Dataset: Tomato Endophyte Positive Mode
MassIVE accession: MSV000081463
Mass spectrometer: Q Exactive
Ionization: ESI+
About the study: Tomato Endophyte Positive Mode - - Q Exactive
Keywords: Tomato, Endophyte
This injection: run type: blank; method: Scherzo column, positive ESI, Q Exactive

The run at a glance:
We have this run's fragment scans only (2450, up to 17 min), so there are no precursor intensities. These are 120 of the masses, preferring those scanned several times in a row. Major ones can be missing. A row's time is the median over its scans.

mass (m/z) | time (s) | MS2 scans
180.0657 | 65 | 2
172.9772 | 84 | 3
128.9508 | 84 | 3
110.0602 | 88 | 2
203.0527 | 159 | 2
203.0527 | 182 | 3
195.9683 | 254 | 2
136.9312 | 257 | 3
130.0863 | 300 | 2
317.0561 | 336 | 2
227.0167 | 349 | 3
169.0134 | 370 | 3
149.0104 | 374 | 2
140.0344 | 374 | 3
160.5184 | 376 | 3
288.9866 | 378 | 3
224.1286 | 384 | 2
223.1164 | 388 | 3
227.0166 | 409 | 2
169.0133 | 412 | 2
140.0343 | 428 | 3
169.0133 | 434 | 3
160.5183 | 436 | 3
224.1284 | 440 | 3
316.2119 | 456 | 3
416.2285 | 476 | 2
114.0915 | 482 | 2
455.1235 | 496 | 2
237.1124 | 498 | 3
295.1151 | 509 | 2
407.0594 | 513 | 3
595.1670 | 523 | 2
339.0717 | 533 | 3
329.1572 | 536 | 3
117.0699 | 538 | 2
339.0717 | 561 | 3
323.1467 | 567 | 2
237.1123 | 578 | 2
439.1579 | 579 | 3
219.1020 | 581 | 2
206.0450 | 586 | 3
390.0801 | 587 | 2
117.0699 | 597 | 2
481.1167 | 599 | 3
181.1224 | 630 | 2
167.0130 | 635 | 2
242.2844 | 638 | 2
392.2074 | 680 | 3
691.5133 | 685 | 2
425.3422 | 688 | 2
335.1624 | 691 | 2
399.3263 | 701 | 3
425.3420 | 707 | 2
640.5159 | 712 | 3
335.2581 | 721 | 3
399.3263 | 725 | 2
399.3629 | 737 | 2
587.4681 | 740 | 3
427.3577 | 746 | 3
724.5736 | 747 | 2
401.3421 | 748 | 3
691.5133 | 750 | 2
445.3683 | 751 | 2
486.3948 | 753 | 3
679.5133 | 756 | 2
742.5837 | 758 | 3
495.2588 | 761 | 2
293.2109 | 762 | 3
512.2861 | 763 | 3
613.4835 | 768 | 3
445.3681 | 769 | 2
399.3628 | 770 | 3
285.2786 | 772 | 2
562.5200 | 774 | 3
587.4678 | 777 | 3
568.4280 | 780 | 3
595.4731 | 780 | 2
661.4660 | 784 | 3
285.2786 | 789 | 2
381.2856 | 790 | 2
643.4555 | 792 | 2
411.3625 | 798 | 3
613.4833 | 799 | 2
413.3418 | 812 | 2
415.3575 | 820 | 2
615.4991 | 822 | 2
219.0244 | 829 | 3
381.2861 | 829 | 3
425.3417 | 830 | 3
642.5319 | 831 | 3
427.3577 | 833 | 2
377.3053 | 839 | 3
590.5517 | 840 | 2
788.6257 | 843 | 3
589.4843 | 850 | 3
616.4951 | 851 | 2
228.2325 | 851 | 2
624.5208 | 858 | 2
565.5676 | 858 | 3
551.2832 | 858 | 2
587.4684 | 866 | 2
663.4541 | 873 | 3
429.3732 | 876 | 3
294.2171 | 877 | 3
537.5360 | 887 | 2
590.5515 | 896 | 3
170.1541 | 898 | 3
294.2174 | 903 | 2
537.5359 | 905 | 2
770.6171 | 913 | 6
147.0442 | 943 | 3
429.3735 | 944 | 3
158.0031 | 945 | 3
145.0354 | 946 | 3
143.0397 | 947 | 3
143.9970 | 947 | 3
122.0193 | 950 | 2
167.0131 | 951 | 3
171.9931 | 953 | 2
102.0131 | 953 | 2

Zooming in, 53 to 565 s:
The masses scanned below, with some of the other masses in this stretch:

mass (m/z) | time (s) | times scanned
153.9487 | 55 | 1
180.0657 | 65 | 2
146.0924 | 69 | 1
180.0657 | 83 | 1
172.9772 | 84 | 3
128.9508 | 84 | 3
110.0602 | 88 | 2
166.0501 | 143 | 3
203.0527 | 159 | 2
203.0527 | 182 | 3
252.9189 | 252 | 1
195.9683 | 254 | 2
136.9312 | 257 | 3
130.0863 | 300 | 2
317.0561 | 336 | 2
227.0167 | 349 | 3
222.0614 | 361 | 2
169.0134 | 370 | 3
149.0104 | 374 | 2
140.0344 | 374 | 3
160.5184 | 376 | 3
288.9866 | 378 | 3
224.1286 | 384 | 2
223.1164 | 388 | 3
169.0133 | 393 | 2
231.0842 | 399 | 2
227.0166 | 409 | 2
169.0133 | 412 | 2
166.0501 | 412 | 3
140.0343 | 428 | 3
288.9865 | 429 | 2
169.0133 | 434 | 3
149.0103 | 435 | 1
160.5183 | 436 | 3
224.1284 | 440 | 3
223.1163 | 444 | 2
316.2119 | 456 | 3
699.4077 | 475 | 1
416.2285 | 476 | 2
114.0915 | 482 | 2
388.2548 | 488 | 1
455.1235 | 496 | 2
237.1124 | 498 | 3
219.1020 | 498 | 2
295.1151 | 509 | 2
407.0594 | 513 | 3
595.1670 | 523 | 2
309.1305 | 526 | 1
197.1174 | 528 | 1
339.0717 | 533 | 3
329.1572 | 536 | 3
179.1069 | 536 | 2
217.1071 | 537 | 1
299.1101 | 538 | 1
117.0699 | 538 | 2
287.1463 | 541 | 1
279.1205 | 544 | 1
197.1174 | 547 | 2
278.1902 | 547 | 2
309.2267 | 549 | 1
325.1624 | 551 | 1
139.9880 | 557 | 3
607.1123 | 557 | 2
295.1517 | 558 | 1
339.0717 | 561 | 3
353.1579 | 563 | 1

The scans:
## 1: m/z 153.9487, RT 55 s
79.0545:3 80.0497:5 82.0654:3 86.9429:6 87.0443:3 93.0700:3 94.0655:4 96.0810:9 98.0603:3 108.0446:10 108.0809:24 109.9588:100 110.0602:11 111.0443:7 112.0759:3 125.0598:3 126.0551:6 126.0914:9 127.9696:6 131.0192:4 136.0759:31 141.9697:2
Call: Neutral losses: CO2 to 109.9588.

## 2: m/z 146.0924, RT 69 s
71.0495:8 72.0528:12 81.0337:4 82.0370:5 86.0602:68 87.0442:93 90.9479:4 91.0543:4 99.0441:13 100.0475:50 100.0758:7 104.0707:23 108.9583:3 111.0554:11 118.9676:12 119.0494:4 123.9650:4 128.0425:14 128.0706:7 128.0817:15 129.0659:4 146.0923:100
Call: Likely formula C5H11N3O2 ([M+H]+, ion C5H12N3O2+). Confidence 0.99.
Peaks: m/z 146.0923 precursor; m/z 128.0817 C5H10N3O+ (H2O lost); m/z 111.0554 C5H7N2O+ (H2O + NH3 lost); m/z 104.0707 C4H10NO2+ (CH2N2 lost); m/z 87.0442 C4H7O2+ (CH5N3 lost); m/z 86.0602 C4H8NO+ (CH4N2O lost); m/z 71.0495 C4H7O+ (CH5N3O lost)
Structure candidates for C5H11N3O2 [M+H]+, most likely first: 4-guanidinobutanoic acid, NC(N)=NCCCC(=O)O 11%; 4-(hydrazinylmethylideneamino)butanoic acid, NN=CNCCCC(=O)O 5%; none of these 84%

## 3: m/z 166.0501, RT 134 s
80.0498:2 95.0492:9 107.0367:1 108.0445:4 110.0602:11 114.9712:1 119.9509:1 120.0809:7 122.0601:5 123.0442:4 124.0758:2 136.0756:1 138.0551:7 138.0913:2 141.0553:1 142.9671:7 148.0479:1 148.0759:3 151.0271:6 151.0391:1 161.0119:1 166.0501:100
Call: Likely formula C8H7NO3 ([M+H]+, ion C8H8NO3+). Confidence 0.87.
Peaks: m/z 166.0501 precursor; m/z 151.0271 C7H5NO3+•; m/z 138.0551 C7H8NO2+ (CO lost); m/z 123.0442 C7H7O2+ (HNCO lost); m/z 122.0601 C7H8NO+ (CO2 lost); m/z 110.0602 C6H8NO+ (C2O2 lost); m/z 108.0445 C6H6NO+ (C2H2O2 lost); m/z 107.0367 C6H5NO+•; m/z 95.0492 C6H7O+ (C2HNO2 lost); m/z 80.0498 C5H6N+ (C3H2O3 lost)
Structure candidates for C8H7NO3 [M+H]+, most likely first: Coixol, COc1ccc2nc(O)oc2c1 45%; 5-methoxy-3H-1,3-benzoxazol-2-one, COc1ccc2oc(=O)[nH]c2c1 11%; none of these 44%

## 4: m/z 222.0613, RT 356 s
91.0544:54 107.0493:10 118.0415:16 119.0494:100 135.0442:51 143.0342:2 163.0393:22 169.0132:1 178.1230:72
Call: No annotation.

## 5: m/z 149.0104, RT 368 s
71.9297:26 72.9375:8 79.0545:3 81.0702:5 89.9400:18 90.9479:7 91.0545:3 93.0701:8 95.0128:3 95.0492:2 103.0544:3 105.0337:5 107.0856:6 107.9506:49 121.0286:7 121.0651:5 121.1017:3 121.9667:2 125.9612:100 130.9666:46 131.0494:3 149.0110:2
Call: Not annotated.

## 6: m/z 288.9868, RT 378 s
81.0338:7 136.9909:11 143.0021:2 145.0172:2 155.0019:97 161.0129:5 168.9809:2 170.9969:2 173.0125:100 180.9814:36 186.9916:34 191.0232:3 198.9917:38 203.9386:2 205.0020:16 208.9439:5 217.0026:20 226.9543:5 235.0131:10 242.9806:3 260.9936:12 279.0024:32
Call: Tentative formulas, best first: C7H5N4O7S+, score 0.30. Neutral losses: CO to 260.9936. By mass alone: 81.0338 C5H5O+.

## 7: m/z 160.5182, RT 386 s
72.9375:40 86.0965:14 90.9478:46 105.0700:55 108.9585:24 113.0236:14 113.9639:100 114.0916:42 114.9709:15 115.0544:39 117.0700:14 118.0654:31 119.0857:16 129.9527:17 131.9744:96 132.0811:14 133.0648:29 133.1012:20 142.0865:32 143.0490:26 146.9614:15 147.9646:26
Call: No confident match or formula.

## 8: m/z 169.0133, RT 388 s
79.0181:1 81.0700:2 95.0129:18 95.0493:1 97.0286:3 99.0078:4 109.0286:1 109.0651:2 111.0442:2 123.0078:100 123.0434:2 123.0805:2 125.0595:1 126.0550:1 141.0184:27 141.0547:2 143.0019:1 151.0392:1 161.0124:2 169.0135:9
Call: Composition C7H5O5+; not identified further. Confidence 1.00.
Peaks: m/z 169.0135 precursor; m/z 141.0184 C6H5O4+ (CO lost); m/z 99.0078 C4H3O3+ (C3H2O2 lost); m/z 95.0129 C5H3O2+ (C2H2O3 lost)

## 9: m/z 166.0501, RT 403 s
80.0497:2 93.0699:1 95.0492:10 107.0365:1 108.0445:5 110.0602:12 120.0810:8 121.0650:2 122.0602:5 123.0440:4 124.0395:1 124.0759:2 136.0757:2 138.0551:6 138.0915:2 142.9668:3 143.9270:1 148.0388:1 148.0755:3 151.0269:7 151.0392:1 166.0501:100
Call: Likely formula C8H7NO3 ([M+H]+, ion C8H8NO3+). Confidence 0.87.
Peaks: m/z 166.0501 precursor; m/z 151.0269 C7H5NO3+•; m/z 148.0388 C8H6NO2+ (H2O lost); m/z 138.0551 C7H8NO2+ (CO lost); m/z 124.0395 C6H6NO2+ (C2H2O lost); m/z 123.0440 C7H7O2+ (HNCO lost); m/z 122.0602 C7H8NO+ (CO2 lost); m/z 110.0602 C6H8NO+ (C2O2 lost); m/z 108.0445 C6H6NO+ (C2H2O2 lost); m/z 95.0492 C6H7O+ (C2HNO2 lost); m/z 80.0497 C5H6N+ (C3H2O3 lost)
Structure candidates for C8H7NO3 [M+H]+, most likely first: Coixol, COc1ccc2nc(O)oc2c1 45%; 5-methoxy-3H-1,3-benzoxazol-2-one, COc1ccc2oc(=O)[nH]c2c1 11%; none of these 44%

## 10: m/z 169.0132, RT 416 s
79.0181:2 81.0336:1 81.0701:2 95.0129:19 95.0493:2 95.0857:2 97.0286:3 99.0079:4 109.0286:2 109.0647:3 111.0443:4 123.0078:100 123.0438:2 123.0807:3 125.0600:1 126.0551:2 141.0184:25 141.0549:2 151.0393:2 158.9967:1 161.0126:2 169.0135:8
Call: Composition C7H5O5+; not identified further. Confidence 1.00.
Peaks: m/z 169.0135 precursor; m/z 141.0184 C6H5O4+ (CO lost); m/z 99.0079 C4H3O3+ (C3H2O2 lost); m/z 95.0129 C5H3O2+ (C2H2O3 lost)

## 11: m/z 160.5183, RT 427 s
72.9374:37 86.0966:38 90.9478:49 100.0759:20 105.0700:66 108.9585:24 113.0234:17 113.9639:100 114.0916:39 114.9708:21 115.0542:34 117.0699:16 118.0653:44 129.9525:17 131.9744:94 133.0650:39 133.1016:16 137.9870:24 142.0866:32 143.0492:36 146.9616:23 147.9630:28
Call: Not annotated.

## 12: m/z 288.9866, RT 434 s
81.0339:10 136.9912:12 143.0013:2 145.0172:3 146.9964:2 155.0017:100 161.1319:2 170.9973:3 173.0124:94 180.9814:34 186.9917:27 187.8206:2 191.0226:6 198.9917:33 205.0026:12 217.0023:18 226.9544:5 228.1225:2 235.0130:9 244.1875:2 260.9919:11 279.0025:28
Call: Tentative formulas, best first: C6H11O9P2+, score 0.25. Neutral losses: CO to 260.9919. By mass alone: 81.0339 C5H5O+.

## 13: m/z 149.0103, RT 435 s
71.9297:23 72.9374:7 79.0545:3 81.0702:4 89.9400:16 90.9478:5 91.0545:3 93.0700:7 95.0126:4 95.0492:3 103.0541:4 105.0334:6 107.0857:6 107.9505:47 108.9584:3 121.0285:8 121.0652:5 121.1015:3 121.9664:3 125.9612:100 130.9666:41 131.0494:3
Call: No annotation.

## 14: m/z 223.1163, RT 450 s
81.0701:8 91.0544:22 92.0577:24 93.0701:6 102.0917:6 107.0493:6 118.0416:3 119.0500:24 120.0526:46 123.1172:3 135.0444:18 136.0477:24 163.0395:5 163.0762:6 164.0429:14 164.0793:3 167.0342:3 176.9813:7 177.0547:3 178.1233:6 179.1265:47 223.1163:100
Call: Composition C12H16NO3+; not identified further. The selected precursor is its M+1 isotope peak.

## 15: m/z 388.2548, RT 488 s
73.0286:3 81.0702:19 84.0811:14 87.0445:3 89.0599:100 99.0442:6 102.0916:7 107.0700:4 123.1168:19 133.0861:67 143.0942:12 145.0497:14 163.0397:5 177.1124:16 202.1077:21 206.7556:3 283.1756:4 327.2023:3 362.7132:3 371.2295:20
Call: Composition C16H38NO9+; not identified further. Confidence 1.00.
Peaks: m/z 371.2295 C16H35O9+ (NH3 lost); m/z 283.1756 C12H27O7+; m/z 202.1077 C9H16NO4+; m/z 177.1124 C8H17O4+; m/z 163.0397 C9H7O3+; m/z 145.0497 C6H9O4+; m/z 133.0861 C6H13O3+; m/z 123.1168 C9H15+; m/z 107.0700 C4H11O3+; m/z 99.0442 C5H7O2+; m/z 89.0599 C4H9O2+; m/z 81.0702 C6H9+

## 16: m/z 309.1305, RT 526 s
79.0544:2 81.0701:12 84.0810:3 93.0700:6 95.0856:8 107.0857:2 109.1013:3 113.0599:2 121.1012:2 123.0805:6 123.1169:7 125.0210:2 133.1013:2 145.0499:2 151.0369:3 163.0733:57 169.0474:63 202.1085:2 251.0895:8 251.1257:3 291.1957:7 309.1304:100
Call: Likely formula C14H22O6 ([M+Na]+, ion C14H22NaO6+). Confidence 0.94.
Peaks: m/z 309.1304 precursor; m/z 251.1257 C12H20NaO4+ (C2H2O2 lost); m/z 251.0895 C11H16NaO5+ (C3H6O lost); m/z 169.0474 C6H10NaO4+; m/z 163.0733 C8H12NaO2+; m/z 151.0369 C6H8NaO3+; m/z 123.1169 C9H15+; m/z 123.0805 C8H11O+; m/z 109.1013 C8H13+; m/z 95.0856 C7H11+; m/z 93.0700 C7H9+; m/z 81.0701 C6H9+

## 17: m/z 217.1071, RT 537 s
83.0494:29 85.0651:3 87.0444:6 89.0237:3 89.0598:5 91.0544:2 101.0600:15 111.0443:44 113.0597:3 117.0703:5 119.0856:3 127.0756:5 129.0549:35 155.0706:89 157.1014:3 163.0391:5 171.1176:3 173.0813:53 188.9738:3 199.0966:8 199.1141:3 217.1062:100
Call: Composition C10H17O5+; not identified further. Confidence 0.99.
Peaks: m/z 217.1062 precursor; m/z 199.0966 C10H15O4+ (H2O lost); m/z 173.0813 C8H13O4+ (C2H4O lost); m/z 155.0706 C8H11O3+ (C2H6O2 lost); m/z 129.0549 C6H9O3+ (C4H8O2 lost); m/z 127.0756 C7H11O2+ (C3H6O3 lost); m/z 117.0703 C9H9+; m/z 111.0443 C6H7O2+; m/z 101.0600 C5H9O2+; m/z 89.0598 C4H9O2+; m/z 87.0444 C4H7O2+; m/z 83.0494 C5H7O+

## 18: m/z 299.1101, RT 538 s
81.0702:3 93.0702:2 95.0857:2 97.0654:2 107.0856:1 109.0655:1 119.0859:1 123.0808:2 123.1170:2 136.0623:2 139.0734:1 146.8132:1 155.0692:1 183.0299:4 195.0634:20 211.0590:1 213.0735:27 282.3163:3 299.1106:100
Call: Likely formula C12H20O7 ([M+Na]+, ion C12H20NaO7+). Confidence 0.98.
Peaks: m/z 299.1106 precursor; m/z 213.0735 C8H14NaO5+ (C4H6O2 lost); m/z 211.0590 C8H12NaO5+ (C4H8O2 lost); m/z 195.0634 C8H12NaO4+; m/z 123.1170 C9H15+; m/z 123.0808 C8H11O+; m/z 119.0859 C9H11+; m/z 109.0655 C7H9O+; m/z 107.0856 C8H11+; m/z 97.0654 C6H9O+; m/z 95.0857 C7H11+; m/z 93.0702 C7H9+; m/z 81.0702 C6H9+

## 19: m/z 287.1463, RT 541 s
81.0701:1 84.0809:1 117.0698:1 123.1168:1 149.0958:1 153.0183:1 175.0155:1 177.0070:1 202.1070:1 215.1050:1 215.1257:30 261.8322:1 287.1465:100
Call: Likely formula C12H24O6 ([M+Na]+, ion C12H24NaO6+). Confidence 0.99. Class: Carboxylic acids and derivatives.
Peaks: m/z 287.1465 precursor; m/z 215.1257 C9H20NaO4+ (C3H4O2 lost)
Structure candidates for C12H24O6 [M+Na]+, most likely first: 3-[2-[2-(2-propoxyethoxy)ethoxy]ethoxy]propanoic acid, CCCOCCOCCOCCOCCC(=O)O 44%; none of these 56%

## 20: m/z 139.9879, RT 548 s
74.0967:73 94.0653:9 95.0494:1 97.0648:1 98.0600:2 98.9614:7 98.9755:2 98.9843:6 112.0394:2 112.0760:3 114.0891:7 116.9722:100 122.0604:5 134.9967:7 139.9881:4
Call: Reads as inorganic or metal-containing ion. This scan alone may not settle the call. Confidence 0.78.

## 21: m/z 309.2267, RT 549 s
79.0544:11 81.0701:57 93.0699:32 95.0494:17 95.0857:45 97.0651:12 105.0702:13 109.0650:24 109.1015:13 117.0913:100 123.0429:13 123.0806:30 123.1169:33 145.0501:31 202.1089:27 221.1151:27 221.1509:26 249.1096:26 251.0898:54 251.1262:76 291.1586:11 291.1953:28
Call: Best ion formula, uncertain: C15H33O6+. Confidence 0.53.
Peaks: m/z 145.0501 C6H9O4+; m/z 123.1169 C9H15+; m/z 123.0806 C8H11O+; m/z 117.0913 C6H13O2+; m/z 109.1015 C8H13+; m/z 109.0650 C7H9O+; m/z 105.0702 C8H9+; m/z 97.0651 C6H9O+; m/z 95.0857 C7H11+; m/z 95.0494 C6H7O+; m/z 93.0699 C7H9+; m/z 81.0701 C6H9+; m/z 79.0544 C6H7+

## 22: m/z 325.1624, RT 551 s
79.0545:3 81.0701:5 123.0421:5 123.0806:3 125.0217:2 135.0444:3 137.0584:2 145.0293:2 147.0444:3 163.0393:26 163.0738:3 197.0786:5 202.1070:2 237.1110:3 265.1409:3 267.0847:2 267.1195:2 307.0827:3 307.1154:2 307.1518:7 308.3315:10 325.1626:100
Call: Likely formula C15H26O6 ([M+Na]+, ion C15H26NaO6+). This scan alone may not settle the call. Confidence 0.70.
Peaks: m/z 325.1626 precursor; m/z 307.1518 C15H24NaO5+ (H2O lost); m/z 267.1195 C12H20NaO5+ (C3H6O lost); m/z 267.0847 C11H16NaO6+ (C4H10 lost); m/z 265.1409 C13H22NaO4+ (C2H4O2 lost); m/z 237.1110 C11H18NaO4+ (C4H8O2 lost); m/z 197.0786 C8H14NaO4+; m/z 163.0738 C8H12NaO2+; m/z 163.0393 C9H7O3+; m/z 147.0444 C9H7O2+; m/z 145.0293 C9H5O2+; m/z 137.0584 C6H10NaO2+; m/z 135.0444 C8H7O2+; m/z 125.0217 C4H6NaO3+; m/z 123.0806 C8H11O+; m/z 123.0421 C5H8NaO2+; m/z 81.0701 C6H9+; m/z 79.0545 C6H7+

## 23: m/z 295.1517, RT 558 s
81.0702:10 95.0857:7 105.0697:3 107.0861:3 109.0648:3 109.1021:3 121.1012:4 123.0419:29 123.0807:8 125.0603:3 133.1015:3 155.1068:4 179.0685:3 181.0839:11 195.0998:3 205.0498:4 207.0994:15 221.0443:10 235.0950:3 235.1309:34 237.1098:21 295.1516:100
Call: Likely formula C14H24O5 ([M+Na]+, ion C14H24NaO5+). Confidence 0.70.
Peaks: m/z 295.1516 precursor; m/z 237.1098 C11H18NaO4+ (C3H6O lost); m/z 235.1309 C12H20NaO3+ (C2H4O2 lost); m/z 235.0950 C11H16NaO4+ (C3H8O lost); m/z 207.0994 C10H16NaO3+ (C4H8O2 lost); m/z 195.0998 C9H16NaO3+; m/z 181.0839 C8H14NaO3+; m/z 179.0685 C8H12NaO3+; m/z 155.1068 C9H15O2+; m/z 133.1015 C10H13+; m/z 125.0603 C7H9O2+; m/z 123.0807 C8H11O+; m/z 123.0419 C5H8NaO2+; m/z 121.1012 C9H13+; m/z 109.1021 C8H13+; m/z 109.0648 C7H9O+; m/z 107.0861 C8H11+; m/z 105.0697 C8H9+; m/z 95.0857 C7H11+; m/z 81.0702 C6H9+

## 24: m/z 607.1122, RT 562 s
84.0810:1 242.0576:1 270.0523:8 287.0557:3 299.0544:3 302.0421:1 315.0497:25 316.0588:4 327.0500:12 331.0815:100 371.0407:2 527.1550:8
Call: Tentative formulas, best first: C27H27O14S+, score 0.78. If right, neutral C27H26O14S, [M+H]+. If C27H27O14S+: fragment formulas: 527.1550 C27H27O11+, 331.0815 C17H15O7+, 327.0500 C17H11O7+, 315.0497 C16H11O7+.

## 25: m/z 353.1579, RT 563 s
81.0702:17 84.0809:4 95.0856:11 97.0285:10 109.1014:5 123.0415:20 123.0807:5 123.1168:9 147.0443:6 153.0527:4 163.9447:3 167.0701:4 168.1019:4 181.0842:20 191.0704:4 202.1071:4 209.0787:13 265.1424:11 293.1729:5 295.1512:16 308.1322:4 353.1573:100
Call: By mass alone: 123.1168 C9H15+, 123.0807 C8H11O+, 109.1014 C8H13+, 97.0285 C5H5O2+, 95.0856 C7H11+, 84.0809 C5H10N+, 81.0702 C6H9+. Often a marker: 84.0809 (lysine or pipecolate immonium); isomers are possible.

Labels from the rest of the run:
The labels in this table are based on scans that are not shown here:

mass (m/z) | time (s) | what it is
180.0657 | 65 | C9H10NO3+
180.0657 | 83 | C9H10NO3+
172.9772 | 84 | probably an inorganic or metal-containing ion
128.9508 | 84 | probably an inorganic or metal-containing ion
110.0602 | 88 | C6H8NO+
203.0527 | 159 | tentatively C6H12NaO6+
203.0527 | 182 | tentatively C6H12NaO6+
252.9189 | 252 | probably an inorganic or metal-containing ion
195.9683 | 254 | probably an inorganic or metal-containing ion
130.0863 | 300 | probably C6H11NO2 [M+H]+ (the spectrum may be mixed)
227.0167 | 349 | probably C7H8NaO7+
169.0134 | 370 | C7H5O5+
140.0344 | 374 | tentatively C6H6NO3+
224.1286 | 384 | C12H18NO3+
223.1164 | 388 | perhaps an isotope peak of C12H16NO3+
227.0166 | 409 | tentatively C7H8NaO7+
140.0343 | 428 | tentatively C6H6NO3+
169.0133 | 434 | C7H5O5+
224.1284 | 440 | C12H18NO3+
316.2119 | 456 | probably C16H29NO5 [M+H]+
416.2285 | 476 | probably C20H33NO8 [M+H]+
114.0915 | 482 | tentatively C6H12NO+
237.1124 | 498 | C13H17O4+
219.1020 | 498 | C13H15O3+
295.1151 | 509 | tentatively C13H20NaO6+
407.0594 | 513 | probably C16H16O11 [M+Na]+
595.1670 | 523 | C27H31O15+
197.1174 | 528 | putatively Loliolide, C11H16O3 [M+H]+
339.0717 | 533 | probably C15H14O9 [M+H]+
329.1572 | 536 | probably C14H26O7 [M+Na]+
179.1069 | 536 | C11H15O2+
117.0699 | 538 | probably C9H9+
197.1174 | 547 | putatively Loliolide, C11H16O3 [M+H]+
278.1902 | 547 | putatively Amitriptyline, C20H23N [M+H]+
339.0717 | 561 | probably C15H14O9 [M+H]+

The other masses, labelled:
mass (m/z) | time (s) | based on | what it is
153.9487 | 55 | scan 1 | no label
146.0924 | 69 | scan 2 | probably C5H11N3O2 [M+H]+
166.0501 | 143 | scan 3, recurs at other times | probably C8H7NO3 [M+H]+ (perhaps background, or a peak's tail)
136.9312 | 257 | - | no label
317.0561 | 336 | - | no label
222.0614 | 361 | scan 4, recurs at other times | no label (perhaps background, or a peak's tail)
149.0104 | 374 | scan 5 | no label
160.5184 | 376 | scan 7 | no label
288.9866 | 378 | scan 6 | no label
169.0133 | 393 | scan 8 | C7H5O5+
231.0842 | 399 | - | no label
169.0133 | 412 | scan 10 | C7H5O5+
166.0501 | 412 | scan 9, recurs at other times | probably C8H7NO3 [M+H]+ (perhaps background, or a peak's tail)
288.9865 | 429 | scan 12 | no label
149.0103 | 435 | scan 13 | no label
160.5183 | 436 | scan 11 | no label
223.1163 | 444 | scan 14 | perhaps an isotope peak of C12H16NO3+
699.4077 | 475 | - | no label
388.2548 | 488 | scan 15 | C16H38NO9+
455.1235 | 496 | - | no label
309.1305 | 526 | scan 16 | probably C14H22O6 [M+Na]+
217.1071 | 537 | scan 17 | C10H17O5+
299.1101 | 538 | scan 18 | probably C12H20O7 [M+Na]+
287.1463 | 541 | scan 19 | probably C12H24O6 [M+Na]+
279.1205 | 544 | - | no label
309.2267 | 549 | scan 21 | tentatively C15H33O6+
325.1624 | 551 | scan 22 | probably C15H26O6 [M+Na]+
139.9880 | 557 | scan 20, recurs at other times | probably an inorganic or metal-containing ion (perhaps background, or a peak's tail)
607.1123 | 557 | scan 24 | no label
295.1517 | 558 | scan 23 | probably C14H24O5 [M+Na]+
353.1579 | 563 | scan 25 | no label